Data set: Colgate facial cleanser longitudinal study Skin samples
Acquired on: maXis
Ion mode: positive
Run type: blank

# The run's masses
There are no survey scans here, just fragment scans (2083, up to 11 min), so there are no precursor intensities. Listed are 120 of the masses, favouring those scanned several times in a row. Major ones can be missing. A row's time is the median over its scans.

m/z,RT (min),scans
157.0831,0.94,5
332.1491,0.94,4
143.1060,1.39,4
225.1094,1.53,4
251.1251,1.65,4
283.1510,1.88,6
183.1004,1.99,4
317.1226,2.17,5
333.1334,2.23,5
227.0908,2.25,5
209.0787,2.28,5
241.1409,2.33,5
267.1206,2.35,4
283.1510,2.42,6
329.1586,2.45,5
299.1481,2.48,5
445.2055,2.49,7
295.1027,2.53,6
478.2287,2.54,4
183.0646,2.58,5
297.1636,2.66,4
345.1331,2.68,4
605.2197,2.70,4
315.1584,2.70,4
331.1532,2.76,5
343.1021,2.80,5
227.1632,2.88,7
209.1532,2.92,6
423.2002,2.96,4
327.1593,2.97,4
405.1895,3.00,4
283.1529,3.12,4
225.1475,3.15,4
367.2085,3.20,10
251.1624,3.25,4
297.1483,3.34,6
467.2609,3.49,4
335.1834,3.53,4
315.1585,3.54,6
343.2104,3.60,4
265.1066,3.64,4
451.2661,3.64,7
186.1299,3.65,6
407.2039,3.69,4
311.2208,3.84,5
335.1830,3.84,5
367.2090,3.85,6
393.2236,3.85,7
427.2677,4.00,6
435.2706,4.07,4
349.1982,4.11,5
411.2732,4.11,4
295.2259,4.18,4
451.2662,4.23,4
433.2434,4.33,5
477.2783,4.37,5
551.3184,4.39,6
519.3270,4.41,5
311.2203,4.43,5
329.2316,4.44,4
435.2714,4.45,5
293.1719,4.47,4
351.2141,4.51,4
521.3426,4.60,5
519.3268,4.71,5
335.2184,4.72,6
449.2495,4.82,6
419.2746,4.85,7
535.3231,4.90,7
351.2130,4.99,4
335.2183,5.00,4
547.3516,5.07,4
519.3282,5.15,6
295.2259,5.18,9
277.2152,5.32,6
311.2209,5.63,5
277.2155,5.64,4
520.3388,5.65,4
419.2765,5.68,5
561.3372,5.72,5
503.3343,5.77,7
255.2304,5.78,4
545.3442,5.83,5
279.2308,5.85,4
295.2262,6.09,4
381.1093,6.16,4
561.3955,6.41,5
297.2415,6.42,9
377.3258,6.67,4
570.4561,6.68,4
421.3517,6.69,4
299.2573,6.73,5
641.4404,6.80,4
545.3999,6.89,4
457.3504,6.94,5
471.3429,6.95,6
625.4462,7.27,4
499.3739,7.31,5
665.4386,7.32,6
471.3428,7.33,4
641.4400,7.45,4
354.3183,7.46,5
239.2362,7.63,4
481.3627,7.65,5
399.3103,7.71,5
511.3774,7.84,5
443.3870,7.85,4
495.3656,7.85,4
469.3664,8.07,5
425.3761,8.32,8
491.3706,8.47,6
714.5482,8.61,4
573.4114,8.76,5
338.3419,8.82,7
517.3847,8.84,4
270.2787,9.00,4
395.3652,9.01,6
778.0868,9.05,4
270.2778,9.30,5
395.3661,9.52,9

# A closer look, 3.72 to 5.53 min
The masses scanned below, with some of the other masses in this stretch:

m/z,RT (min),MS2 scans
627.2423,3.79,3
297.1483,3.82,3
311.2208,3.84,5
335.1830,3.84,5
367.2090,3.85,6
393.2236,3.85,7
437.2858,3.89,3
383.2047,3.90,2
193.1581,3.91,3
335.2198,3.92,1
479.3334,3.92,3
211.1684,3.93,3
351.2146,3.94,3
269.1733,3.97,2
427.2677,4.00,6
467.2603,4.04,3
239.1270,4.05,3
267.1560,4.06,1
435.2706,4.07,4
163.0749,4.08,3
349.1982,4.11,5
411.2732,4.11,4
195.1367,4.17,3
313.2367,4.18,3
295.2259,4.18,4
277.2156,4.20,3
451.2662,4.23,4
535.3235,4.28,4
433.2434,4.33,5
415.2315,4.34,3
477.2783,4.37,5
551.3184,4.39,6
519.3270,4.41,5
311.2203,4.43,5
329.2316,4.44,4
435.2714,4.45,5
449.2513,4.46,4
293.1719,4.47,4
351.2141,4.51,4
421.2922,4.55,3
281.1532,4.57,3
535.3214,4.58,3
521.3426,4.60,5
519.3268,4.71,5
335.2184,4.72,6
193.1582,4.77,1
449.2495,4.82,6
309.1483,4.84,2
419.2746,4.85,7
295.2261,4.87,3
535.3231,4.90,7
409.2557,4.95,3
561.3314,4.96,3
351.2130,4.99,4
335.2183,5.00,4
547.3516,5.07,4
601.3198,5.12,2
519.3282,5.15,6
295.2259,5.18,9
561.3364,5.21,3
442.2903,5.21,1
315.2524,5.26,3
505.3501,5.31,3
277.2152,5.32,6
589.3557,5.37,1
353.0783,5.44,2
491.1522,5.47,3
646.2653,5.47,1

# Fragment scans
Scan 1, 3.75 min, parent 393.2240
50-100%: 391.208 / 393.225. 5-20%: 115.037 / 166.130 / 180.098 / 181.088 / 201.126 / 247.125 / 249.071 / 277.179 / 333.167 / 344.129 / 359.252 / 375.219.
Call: Ion formula probably C20H34NaO6+. This scan alone may not settle the call.

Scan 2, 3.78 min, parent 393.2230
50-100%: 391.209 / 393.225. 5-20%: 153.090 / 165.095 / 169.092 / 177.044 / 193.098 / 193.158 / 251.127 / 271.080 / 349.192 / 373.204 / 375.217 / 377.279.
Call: Ion formula probably C20H34NaO6+. This scan alone may not settle the call.

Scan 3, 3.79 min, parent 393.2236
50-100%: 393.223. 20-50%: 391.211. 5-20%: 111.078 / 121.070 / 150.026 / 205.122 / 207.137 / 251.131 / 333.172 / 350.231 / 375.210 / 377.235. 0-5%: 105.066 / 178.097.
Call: Ion formula probably C20H34NaO6+. This scan alone may not settle the call.

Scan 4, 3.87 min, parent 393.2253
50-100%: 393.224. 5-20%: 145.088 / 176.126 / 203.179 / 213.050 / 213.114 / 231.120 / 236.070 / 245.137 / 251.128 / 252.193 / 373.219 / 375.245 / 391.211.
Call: Ion formula probably C20H34NaO6+. This scan alone may not settle the call.

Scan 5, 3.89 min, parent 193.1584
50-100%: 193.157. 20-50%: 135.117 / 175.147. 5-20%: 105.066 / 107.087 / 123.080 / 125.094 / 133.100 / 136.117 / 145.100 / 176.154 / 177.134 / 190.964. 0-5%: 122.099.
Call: Likely formula C13H20O ([M+H]+, ion C13H21O+).
Candidates for C13H20O [M+H]+, with the chance of each:
1-(3-methyl-6-prop-1-en-2-ylcyclohex-2-en-1-yl)propan-2-one, C=C(C)C1CCC(C)=CC1CC(C)=O: 0.09
CC(=O)CCC1=C(C)C=CCC1(C)C: 0.08
not listed: 0.83

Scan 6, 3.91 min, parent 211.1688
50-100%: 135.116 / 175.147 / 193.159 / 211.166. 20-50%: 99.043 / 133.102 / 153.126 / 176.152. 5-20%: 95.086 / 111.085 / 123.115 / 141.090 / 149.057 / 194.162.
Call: Formula candidates: C13H23O2+ 0.94. Under C13H23O2+: fragments: 193.159 C13H21O+, 175.147 C13H19+, 135.116 C10H15+, 99.043 C5H7O2+. Neutral losses: H2O to 193.159, 2 H2O to 175.147.

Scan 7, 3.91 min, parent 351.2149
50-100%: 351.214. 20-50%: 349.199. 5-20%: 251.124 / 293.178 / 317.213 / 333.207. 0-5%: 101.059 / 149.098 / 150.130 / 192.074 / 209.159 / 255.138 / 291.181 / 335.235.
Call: Ion formula probably C20H31O5+. This scan alone may not settle the call.

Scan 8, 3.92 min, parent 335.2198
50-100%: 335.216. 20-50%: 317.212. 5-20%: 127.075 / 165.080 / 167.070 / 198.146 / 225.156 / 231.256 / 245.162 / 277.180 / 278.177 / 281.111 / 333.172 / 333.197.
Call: Formula candidates: C20H31O4+ 0.90. Top candidate: [M+H]+ of C20H30O4.

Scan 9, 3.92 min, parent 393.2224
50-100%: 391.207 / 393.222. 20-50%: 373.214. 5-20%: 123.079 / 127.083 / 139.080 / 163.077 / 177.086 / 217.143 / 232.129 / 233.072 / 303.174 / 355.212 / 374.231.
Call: Ion formula probably C20H34NaO6+. This scan alone may not settle the call.

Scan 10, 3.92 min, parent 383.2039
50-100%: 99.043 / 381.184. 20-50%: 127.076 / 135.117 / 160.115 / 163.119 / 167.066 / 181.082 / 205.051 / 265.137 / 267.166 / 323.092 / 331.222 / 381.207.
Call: Small ions: 135.117 C10H15+, 127.076 C7H11O2+.

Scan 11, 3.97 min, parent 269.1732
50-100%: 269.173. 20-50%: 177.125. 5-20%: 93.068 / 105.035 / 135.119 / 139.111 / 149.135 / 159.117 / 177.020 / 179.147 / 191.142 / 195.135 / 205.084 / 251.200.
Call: Ion formula probably C15H25O4+.

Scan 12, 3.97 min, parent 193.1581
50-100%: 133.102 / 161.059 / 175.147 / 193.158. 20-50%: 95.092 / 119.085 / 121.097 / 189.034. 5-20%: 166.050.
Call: Assigned ions: 175.147 C13H19+, 133.102 C10H13+, 119.085 C9H11+. Ion formula probably C13H21O+.

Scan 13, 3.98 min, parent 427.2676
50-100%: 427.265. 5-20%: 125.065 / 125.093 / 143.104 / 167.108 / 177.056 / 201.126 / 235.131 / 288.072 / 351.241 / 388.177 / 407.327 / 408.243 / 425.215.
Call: Ion formula probably C23H39O7+.

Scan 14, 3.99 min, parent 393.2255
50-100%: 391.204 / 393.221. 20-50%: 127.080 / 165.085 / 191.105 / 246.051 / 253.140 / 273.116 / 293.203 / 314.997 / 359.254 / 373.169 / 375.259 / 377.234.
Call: Ion formula probably C20H34NaO6+. This scan alone may not settle the call. Much of the strong signal is not assigned to this ion.

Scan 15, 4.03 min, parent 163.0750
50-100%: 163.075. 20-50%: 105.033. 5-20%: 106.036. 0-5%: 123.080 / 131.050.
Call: Ion formula probably C10H11O2+. May be an in-source fragment.

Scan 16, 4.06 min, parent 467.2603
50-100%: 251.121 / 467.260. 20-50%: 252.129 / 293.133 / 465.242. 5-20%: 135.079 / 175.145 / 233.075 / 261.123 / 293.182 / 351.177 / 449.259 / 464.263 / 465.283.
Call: Ion formula probably C23H40NaO8+. The call may need more than this one scan.

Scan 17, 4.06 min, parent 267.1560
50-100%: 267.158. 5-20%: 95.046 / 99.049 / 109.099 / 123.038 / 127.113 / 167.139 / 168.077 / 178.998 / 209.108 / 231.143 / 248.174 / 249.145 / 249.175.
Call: Ion formula probably C13H24NaO4+. This scan alone may not settle the call.

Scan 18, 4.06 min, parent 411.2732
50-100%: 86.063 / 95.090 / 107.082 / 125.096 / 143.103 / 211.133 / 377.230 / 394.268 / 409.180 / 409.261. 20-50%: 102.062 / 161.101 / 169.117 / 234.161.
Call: Peaks explained: 211.133 C12H19O3+, 125.096 C8H13O+. Ion formula probably C23H39O6+. Much of the strong signal is not assigned to this ion.

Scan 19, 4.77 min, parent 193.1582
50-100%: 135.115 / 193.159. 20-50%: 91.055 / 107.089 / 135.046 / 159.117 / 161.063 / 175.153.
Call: Assigned product ions: 159.117 C12H15+, 135.115 C10H15+, 91.055 C7H7+. Likely formula C13H20O ([M+H]+, ion C13H21O+).
Candidates for C13H20O [M+H]+, with the chance of each:
Ionone, CC(=O)C=CC1C(C)=CCCC1(C)C: 0.27
pseudoionone, CC(=O)C=CC=C(C)CCC=C(C)C: 0.14
gamma-ionone, C=C1CCCC(C)(C)C1C=CC(C)=O: 0.12
not listed: 0.47

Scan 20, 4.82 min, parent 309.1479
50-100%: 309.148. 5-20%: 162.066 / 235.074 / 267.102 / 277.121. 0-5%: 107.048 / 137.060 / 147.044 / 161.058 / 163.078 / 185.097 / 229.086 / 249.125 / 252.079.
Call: Ion formula C20H21O3+; adduct and structure open.

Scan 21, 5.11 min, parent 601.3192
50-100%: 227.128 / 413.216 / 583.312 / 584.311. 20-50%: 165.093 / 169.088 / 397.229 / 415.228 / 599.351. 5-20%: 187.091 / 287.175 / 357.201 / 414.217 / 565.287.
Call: Neutral losses: H2O to 583.312.

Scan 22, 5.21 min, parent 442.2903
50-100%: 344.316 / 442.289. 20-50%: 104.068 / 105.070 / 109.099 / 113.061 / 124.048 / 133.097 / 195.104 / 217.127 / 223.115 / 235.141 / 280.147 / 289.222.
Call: Neutral losses: H3PO4 to 344.316. Small ions: 113.061 C6H9O2+, 105.070 C8H9+.

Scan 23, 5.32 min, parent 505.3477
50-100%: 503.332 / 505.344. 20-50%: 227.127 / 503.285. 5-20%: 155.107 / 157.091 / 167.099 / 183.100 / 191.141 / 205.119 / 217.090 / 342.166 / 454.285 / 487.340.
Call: Neutral losses: H2O to 487.340. Small ions: 155.107 C9H15O2+.

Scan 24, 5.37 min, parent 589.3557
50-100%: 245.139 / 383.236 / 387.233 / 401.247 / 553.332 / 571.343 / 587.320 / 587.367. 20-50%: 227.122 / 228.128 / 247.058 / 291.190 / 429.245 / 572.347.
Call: Neutral losses: H2O to 571.343, 2 H2O to 553.332.

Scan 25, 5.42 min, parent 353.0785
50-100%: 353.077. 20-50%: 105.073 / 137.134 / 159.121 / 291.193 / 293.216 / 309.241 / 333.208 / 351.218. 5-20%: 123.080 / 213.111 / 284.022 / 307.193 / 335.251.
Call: Ion formula probably C18H18KO5+. This ion alone may not settle the call. Much of the strong signal is not assigned to this ion.

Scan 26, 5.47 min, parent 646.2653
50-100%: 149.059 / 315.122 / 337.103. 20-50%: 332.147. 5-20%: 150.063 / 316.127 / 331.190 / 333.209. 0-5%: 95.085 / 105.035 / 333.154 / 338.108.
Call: [2M+NH4]+ of C18H18O5; best candidate, uncertain: Diethylene glycol dibenzoate, O=C(OCCOCCOC(=O)c1ccccc1)c1ccccc1. This ion alone may not settle the call.

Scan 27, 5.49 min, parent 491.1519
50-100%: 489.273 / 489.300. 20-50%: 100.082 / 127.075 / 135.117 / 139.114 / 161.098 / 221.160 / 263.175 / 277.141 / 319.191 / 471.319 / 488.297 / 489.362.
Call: Ion formula probably C24H27O11+. This scan alone may not settle the call. Much of the strong signal is not assigned to this ion.

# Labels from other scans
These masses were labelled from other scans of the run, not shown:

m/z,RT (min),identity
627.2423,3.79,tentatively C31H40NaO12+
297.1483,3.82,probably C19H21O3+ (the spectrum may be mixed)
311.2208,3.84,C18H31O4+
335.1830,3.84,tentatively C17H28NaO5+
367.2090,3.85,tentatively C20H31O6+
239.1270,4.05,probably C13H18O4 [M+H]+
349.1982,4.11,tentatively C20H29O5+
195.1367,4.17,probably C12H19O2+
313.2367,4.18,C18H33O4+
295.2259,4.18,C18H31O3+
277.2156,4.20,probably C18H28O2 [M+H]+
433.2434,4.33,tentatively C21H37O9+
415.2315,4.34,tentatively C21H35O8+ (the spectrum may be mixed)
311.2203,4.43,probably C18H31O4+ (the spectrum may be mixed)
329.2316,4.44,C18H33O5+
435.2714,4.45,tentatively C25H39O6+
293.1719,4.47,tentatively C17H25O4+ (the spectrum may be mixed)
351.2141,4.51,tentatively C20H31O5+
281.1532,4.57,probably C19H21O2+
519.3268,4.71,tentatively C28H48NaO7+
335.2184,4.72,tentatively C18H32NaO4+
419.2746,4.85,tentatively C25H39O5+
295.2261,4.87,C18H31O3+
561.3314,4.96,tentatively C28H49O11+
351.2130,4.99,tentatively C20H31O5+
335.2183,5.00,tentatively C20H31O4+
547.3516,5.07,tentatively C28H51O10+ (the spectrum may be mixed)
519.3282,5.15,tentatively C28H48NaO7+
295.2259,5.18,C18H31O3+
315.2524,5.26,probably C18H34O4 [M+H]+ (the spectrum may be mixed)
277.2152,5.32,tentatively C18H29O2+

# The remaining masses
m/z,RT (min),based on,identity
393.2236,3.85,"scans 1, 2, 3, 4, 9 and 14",tentatively C20H34NaO6+
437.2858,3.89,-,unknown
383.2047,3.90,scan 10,unknown
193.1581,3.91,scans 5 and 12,probably C13H20O [M+H]+
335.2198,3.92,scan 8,unknown
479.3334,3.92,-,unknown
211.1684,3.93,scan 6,unknown
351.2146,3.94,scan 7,tentatively C20H31O5+
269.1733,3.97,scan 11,tentatively C15H25O4+
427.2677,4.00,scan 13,tentatively C23H39O7+
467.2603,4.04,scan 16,tentatively C23H40NaO8+
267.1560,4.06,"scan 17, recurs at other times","tentatively C13H24NaO4+ (perhaps background, or a peak's tail)"
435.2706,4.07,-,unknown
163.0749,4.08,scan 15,tentatively C10H11O2+
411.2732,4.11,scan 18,tentatively C23H39O6+ (the spectrum may be mixed)
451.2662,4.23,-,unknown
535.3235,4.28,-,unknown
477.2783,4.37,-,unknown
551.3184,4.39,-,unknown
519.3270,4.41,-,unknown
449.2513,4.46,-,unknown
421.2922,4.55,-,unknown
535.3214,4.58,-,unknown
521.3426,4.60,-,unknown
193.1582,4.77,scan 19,probably C13H20O [M+H]+
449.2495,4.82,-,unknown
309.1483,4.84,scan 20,C20H21O3+
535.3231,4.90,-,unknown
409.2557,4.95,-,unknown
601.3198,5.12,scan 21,unknown
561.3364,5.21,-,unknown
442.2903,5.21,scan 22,unknown
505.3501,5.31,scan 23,unknown
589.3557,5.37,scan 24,unknown
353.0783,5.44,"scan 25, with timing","probably [M+K]+ of the molecule that gives 646.2653 (tentatively Diethylene glycol dibenzoate), usually a lab contaminant"
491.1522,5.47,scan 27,tentatively C24H27O11+ (the spectrum may be mixed)
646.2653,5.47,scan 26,"tentatively Diethylene glycol dibenzoate, C18H18O5 [2M+NH4]+, usually a lab contaminant"

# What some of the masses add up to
- At 5.47 min, 2 masses probably come from one molecule, tentatively Diethylene glycol dibenzoate (C18H18O5), usually a lab contaminant: 646.2653 [2M+NH4]+ and 353.0783 [M+K]+.